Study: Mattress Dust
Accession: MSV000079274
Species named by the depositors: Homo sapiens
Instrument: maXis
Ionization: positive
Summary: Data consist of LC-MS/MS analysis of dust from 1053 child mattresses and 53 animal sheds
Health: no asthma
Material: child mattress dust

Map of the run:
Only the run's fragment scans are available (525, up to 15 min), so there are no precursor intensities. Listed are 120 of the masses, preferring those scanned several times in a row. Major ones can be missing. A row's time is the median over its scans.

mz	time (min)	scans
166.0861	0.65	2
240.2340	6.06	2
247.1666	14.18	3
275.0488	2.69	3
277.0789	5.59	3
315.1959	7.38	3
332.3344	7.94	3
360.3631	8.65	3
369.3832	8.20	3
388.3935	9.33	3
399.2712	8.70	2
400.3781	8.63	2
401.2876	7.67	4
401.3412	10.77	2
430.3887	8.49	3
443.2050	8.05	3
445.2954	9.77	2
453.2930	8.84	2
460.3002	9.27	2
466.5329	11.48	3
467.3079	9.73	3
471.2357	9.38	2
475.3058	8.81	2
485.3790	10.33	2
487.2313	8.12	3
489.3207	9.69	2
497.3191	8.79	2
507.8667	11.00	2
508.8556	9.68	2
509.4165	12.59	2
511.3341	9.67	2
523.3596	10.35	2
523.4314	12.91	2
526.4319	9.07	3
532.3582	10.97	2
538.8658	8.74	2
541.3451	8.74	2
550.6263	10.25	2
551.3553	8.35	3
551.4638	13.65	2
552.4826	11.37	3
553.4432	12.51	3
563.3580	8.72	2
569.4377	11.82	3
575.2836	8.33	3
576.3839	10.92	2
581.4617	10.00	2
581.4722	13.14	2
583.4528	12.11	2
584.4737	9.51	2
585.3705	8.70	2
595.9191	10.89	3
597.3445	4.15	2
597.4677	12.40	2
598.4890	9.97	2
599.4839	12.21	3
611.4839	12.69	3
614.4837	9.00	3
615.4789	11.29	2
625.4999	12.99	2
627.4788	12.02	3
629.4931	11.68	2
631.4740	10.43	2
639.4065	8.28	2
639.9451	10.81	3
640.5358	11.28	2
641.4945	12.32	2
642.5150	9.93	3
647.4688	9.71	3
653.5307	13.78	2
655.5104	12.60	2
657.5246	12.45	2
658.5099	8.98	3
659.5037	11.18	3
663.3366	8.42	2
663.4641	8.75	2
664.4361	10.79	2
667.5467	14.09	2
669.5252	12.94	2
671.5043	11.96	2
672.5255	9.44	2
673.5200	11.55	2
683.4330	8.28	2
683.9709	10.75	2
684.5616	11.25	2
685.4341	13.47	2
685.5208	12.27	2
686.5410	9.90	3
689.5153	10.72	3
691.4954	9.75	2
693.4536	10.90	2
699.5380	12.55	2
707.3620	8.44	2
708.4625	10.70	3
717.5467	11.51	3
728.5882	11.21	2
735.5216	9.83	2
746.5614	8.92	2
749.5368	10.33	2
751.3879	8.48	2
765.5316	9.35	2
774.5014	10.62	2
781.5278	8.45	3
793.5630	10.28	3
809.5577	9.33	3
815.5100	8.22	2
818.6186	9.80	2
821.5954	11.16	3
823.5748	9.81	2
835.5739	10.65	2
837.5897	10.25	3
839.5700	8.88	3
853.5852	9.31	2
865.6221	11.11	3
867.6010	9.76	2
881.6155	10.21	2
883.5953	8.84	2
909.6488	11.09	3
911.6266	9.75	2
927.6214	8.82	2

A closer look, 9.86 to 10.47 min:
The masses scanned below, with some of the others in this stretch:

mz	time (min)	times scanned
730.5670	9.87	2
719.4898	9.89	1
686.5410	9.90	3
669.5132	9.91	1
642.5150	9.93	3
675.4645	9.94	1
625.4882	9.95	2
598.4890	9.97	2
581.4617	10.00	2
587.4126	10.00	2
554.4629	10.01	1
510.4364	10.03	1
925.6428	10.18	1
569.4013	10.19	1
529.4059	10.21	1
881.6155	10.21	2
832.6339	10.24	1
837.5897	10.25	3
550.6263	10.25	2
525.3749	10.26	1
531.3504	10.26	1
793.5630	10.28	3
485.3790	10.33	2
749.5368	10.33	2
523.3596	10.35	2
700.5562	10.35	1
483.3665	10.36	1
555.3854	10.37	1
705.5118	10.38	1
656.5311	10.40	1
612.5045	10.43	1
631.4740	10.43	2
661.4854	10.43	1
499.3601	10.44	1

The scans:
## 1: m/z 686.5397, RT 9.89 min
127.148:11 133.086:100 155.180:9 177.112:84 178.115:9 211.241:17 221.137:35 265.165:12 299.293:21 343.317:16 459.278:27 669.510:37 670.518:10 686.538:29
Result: C35H76NO11+; most likely C35H72O11 as [M+NH4]+. No structure assigned. This scan alone may not settle the call.
Annotated peaks:
686.538 = C35H76NO11+ (precursor)
669.510 = C35H73O11+ (NH3 lost)
459.278 = C20H43O11+
343.317 = C21H43O3+
299.293 = C19H39O2+
265.165 = C12H25O6+
221.137 = C10H21O5+
211.241 = C15H31+
155.180 = C11H23+
133.086 = C6H13O3+
127.148 = C9H19+
Chance of each structure for C35H72O11 [M+NH4]+:
33% CCCCCCCCCCCCCCCOCCOCCOCCOCCOCCOCCOCCOCCOCCOCCO
67% not listed

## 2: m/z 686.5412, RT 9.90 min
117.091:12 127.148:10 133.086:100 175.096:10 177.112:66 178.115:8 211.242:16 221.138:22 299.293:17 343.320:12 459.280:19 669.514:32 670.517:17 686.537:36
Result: C35H76NO11+; most likely C35H72O11 as [M+NH4]+. No structure assigned. This scan alone may not settle the call.
Annotated peaks:
686.537 = C35H76NO11+ (precursor)
670.517 = C34H72NO11+ (CH4 lost)
669.514 = C35H73O11+ (NH3 lost)
459.280 = C20H43O11+
343.320 = C21H43O3+
299.293 = C19H39O2+
221.138 = C10H21O5+
211.242 = C15H31+
175.096 = C8H15O4+
133.086 = C6H13O3+
127.148 = C9H19+
117.091 = C6H13O2+
Chance of each structure for C35H72O11 [M+NH4]+:
33% CCCCCCCCCCCCCCCOCCOCCOCCOCCOCCOCCOCCOCCOCCOCCO
67% not listed

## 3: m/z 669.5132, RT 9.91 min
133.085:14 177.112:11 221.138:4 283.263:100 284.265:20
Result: Elutes with scan 1, and together they fit one molecule, C35H72O11, as [M+NH4]+ there and [M+H]+ here. That would make the ion C35H73O11+.
Annotated peaks:
283.263 = C18H35O2+
221.138 = C10H21O5+
133.085 = C6H13O3+

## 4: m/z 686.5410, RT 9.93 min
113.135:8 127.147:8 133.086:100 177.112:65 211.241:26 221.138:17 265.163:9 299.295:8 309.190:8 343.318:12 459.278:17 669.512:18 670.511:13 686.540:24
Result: C35H76NO11+; most likely C35H72O11 as [M+NH4]+. No structure assigned. This scan alone may not settle the call.
Annotated peaks:
686.540 = C35H76NO11+ (precursor)
670.511 = C34H72NO11+ (CH4 lost)
669.512 = C35H73O11+ (NH3 lost)
459.278 = C20H43O11+
343.318 = C21H43O3+
309.190 = C14H29O7+
299.295 = C19H39O2+
265.163 = C12H25O6+
221.138 = C10H21O5+
211.241 = C15H31+
133.086 = C6H13O3+
127.147 = C9H19+
Chance of each structure for C35H72O11 [M+NH4]+:
33% CCCCCCCCCCCCCCCOCCOCCOCCOCCOCCOCCOCCOCCOCCOCCO
67% not listed

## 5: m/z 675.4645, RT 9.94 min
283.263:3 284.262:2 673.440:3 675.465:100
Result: Composition C34H68NaO11+; not identified further. Another ion of the same compound would help confirm this.

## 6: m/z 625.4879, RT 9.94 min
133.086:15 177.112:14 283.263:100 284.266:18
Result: [M+H]+ of C33H68O10; a weak lead is CCCCCCCCCCCCCCCOCCOCCOCCOCCOCCOCCOCCOCCOCCO or something close to it.
Annotated peaks:
283.263 = C18H35O2+
133.086 = C6H13O3+

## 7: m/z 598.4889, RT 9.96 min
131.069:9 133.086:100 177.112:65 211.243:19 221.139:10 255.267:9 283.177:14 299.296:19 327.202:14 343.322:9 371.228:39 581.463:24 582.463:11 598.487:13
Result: [M+NH4]+ of C31H64O9; a weak lead is CCCCCCCCCCCCCCCOCCOCCOCCOCCOCCOCCOCCOCCO or something close to it. Class: Organooxygen compounds.
Annotated peaks:
598.487 = C31H68NO9+ (precursor)
581.463 = C31H65O9+ (NH3 lost)
371.228 = C16H35O9+
327.202 = C14H31O8+
299.296 = C19H39O2+
255.267 = C17H35O+
211.243 = C15H31+
131.069 = C6H11O3+
Chance of each structure for C31H64O9 [M+NH4]+:
41% CCCCCCCCCCCCCCCOCCOCCOCCOCCOCCOCCOCCOCCO
59% not listed

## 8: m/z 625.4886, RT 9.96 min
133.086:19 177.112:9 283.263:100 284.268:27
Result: [M+H]+ of C33H68O10; a weak lead is CCCCCCCCCCCCCCCOCCOCCOCCOCCOCCOCCOCCOCCOCCO or something close to it.
Annotated peaks:
283.263 = C18H35O2+
133.086 = C6H13O3+

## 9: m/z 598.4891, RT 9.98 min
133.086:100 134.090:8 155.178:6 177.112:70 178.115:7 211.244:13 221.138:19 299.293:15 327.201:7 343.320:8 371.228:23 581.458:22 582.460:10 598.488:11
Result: [M+NH4]+ of C31H64O9; a weak lead is CCCCCCCCCCCCCCCOCCOCCOCCOCCOCCOCCOCCOCCO or something close to it. Class: Organooxygen compounds.
Annotated peaks:
598.488 = C31H68NO9+ (precursor)
581.458 = C31H65O9+ (NH3 lost)
371.228 = C16H35O9+
327.201 = C14H31O8+
299.293 = C19H39O2+
211.244 = C15H31+
155.178 = C11H23+
Chance of each structure for C31H64O9 [M+NH4]+:
41% CCCCCCCCCCCCCCCOCCOCCOCCOCCOCCOCCOCCOCCO
59% not listed

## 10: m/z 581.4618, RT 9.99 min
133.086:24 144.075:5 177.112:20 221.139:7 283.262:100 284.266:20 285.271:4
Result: Elutes with scan 7, and together they fit one molecule, C31H64O9, as [M+NH4]+ there and [M+H]+ here. [M+H]+ of C31H64O9; a weak lead is CCCCCCCCCCCCCCCOCCOCCOCCOCCOCCOCCOCCOCCO or something close to it.
Annotated peaks:
283.262 = C18H35O2+

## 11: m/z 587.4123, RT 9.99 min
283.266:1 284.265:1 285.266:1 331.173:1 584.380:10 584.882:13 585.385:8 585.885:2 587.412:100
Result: Composition C30H60NaO9+; not identified further. Another ion of the same compound would help confirm this.

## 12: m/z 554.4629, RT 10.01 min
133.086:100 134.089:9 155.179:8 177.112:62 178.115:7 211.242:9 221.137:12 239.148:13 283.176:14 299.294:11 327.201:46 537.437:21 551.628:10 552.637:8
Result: [M+NH4]+ of C29H60O8; a weak lead is CCCCCCCCCCCCCCCOCCOCCOCCOCCOCCOCCOCCO or something close to it. Class: Organooxygen compounds.
Annotated peaks:
537.437 = C29H61O8+ (NH3 lost)
327.201 = C14H31O8+
299.294 = C19H39O2+
283.176 = C12H27O7+
239.148 = C10H23O6+
211.242 = C15H31+
155.179 = C11H23+

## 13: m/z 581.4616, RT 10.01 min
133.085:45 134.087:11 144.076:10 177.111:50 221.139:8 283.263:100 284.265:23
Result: Comes out with scan 7, and the two masses fit one molecule, C31H64O9, as [M+NH4]+ there and [M+H]+ here. [M+H]+ of C31H64O9; a weak lead is CCCCCCCCCCCCCCCOCCOCCOCCOCCOCCOCCOCCOCCO or something close to it.
Annotated peaks:
283.263 = C18H35O2+

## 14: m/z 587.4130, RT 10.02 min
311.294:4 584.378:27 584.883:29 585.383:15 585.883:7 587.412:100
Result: Composition C30H60NaO9+; not identified further. Another ion of the same compound would help confirm this.

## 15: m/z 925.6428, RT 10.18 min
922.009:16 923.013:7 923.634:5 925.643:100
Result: Best ion formula, uncertain: C46H94NaO16+. Another ion of the same compound would help confirm this.

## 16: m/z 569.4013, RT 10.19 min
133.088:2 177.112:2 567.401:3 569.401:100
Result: Best ion formula, uncertain: C30H58NaO8+. Another ion of the same compound would help confirm this.

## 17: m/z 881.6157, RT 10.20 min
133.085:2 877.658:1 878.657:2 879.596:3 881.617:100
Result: Best ion formula, uncertain: C44H90NaO15+. Another ion of the same compound would help confirm this.

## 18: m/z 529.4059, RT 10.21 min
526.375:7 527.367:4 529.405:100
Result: Best ion formula, uncertain: C28H58NaO7+. Another ion of the same compound would help confirm this.

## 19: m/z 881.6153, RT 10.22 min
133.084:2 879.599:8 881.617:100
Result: Best ion formula, uncertain: C44H90NaO15+. Another ion of the same compound would help confirm this.

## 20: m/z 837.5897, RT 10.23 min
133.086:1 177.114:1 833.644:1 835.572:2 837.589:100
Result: Best ion formula, uncertain: C42H86NaO14+. Another ion of the same compound would help confirm this.

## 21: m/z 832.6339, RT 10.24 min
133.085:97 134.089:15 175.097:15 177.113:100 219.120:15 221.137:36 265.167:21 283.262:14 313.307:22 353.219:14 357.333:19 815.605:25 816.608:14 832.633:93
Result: Best ion formula, uncertain: C42H90NO14+.
Annotated peaks:
832.633 = C42H90NO14+ (precursor)
816.608 = C41H86NO14+ (CH4 lost)
815.605 = C42H87O14+ (NH3 lost)
357.333 = C22H45O3+
353.219 = C16H33O8+
313.307 = C20H41O2+
283.262 = C18H35O2+
221.137 = C10H21O5+
219.120 = C10H19O5+
175.097 = C8H15O4+
133.085 = C6H13O3+

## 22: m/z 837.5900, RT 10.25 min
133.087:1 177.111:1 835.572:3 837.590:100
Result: Best ion formula, uncertain: C42H86NaO14+. Another ion of the same compound would help confirm this.

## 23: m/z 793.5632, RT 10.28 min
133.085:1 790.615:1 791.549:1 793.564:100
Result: Composition C40H82NaO13+; not identified further. Another ion of the same compound would help confirm this.

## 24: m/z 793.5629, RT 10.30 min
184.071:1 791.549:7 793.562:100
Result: Best ion formula, uncertain: C40H82NaO13+. Another ion of the same compound would help confirm this.

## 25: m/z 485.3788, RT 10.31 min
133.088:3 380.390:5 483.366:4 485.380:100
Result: Composition C26H54NaO6+; not identified further. Another ion of the same compound would help confirm this.

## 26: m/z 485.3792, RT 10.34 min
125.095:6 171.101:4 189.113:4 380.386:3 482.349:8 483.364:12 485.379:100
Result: Best ion formula, uncertain: C26H54NaO6+. Another ion of the same compound would help confirm this.

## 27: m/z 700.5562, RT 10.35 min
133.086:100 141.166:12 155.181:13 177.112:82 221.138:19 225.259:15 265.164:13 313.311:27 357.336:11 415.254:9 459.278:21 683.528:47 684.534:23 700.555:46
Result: [M+NH4]+ of C36H74O11; a weak lead is CCCCCCCCCCCCCCCCOCCOCCOCCOCCOCCOCCOCCOCCOCCOCCO or something close to it. This scan alone may not settle the call.
Annotated peaks:
700.555 = C36H78NO11+ (precursor)
683.528 = C36H75O11+ (NH3 lost)
459.278 = C20H43O11+
415.254 = C18H39O10+
357.336 = C22H45O3+
313.311 = C20H41O2+
265.164 = C12H25O6+
225.259 = C16H33+
221.138 = C10H21O5+
155.181 = C11H23+
141.166 = C10H21+
133.086 = C6H13O3+
Chance of each structure for C36H74O11 [M+NH4]+:
35% CCCCCCCCCCCCCCCCOCCOCCOCCOCCOCCOCCOCCOCCOCCOCCO
65% not listed

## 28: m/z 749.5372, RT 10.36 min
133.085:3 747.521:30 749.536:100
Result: Composition C38H78NaO12+; not identified further. Another ion of the same compound would help confirm this.

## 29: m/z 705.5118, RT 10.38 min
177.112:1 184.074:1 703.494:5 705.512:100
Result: Elutes with scan 27, and the two masses fit one molecule, C36H74O11, as [M+NH4]+ there and [M+Na]+ here. The ion is then C36H74NaO11+.

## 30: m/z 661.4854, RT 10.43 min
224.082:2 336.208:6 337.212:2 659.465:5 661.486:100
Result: Composition C34H70NaO10+; not identified further. Another ion of the same compound would help confirm this.

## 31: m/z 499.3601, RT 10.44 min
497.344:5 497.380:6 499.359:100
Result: Best ion formula, uncertain: C26H52NaO7+. This scan alone may not settle the call.

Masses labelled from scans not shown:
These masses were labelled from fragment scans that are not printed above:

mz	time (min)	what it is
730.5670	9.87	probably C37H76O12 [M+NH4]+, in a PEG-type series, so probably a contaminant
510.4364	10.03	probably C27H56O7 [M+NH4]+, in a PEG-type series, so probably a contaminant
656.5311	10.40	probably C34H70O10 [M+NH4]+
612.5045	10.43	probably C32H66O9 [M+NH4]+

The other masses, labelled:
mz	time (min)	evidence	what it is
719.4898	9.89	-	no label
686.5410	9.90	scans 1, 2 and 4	probably C35H72O11 [M+NH4]+, in a PEG-type series, so probably a contaminant
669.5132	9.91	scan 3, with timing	probably [M+H]+ of the molecule that gives 686.5410 (C35H72O11), in a PEG-type series, so probably a contaminant
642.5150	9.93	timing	probably [M+NH4]+ of the molecule that gives 625.4882 (tentatively CCCCCCCCCCCCCCCOCCOCCOCCOCCOCCOCCOCCOCCOCCO or an isomer), usually a lab contaminant
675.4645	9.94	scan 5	probably C34H68NaO11+
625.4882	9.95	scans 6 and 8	tentatively CCCCCCCCCCCCCCCOCCOCCOCCOCCOCCOCCOCCOCCOCCO or an isomer, C33H68O10 [M+H]+, usually a lab contaminant
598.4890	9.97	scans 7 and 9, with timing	probably [M+NH4]+ of the molecule that gives 581.4617 (tentatively CCCCCCCCCCCCCCCOCCOCCOCCOCCOCCOCCOCCOCCO or an isomer), usually a lab contaminant
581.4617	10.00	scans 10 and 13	tentatively CCCCCCCCCCCCCCCOCCOCCOCCOCCOCCOCCOCCOCCO or an isomer, C31H64O9 [M+H]+, usually a lab contaminant
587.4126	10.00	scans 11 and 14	probably C30H60NaO9+
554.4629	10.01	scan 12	tentatively CCCCCCCCCCCCCCCOCCOCCOCCOCCOCCOCCOCCO or an isomer, C29H60O8 [M+NH4]+, usually a lab contaminant
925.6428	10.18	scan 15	tentatively C46H94NaO16+
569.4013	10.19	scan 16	tentatively C30H58NaO8+
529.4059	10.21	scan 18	tentatively C28H58NaO7+
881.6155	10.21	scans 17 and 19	tentatively C44H90NaO15+
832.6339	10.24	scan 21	tentatively C42H90NO14+
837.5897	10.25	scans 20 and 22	tentatively C42H86NaO14+
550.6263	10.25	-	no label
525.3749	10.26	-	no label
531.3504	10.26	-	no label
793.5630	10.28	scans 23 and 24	probably C40H82NaO13+
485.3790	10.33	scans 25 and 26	probably C26H54NaO6+
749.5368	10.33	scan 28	probably C38H78NaO12+
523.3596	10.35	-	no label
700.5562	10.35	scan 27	tentatively CCCCCCCCCCCCCCCCOCCOCCOCCOCCOCCOCCOCCOCCOCCOCCO or an isomer, C36H74O11 [M+NH4]+, usually a lab contaminant
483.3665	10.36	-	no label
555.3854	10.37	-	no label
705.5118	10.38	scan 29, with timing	probably [M+Na]+ of the molecule that gives 700.5562 (C36H74O11), usually a lab contaminant
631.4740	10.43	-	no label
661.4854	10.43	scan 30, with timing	probably [M+Na]+ of the molecule that gives 656.5311 (C34H70O10)
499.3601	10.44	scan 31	tentatively C26H52NaO7+

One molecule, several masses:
- At 9.90 min, 2 masses probably come from one molecule, C35H72O11, in a PEG-type series, so probably a contaminant: 686.5410 [M+NH4]+ and 669.5132 [M+H]+.
- At 9.95 min, 2 masses probably come from one molecule, tentatively CCCCCCCCCCCCCCCOCCOCCOCCOCCOCCOCCOCCOCCOCCO or an isomer (C33H68O10), usually a lab contaminant: 625.4882 [M+H]+ and 642.5150 [M+NH4]+.
- At 10.00 min, 2 masses probably come from one molecule, tentatively CCCCCCCCCCCCCCCOCCOCCOCCOCCOCCOCCOCCOCCO or an isomer (C31H64O9), usually a lab contaminant: 581.4617 [M+H]+ and 598.4890 [M+NH4]+.
- At 10.35 min, 2 masses probably come from one molecule, tentatively CCCCCCCCCCCCCCCCOCCOCCOCCOCCOCCOCCOCCOCCOCCOCCO or an isomer (C36H74O11), usually a lab contaminant: 700.5562 [M+NH4]+ and 705.5118 [M+Na]+.
- At 10.40 min, 2 masses probably come from one molecule, C34H70O10: 656.5311 [M+NH4]+ and 661.4854 [M+Na]+.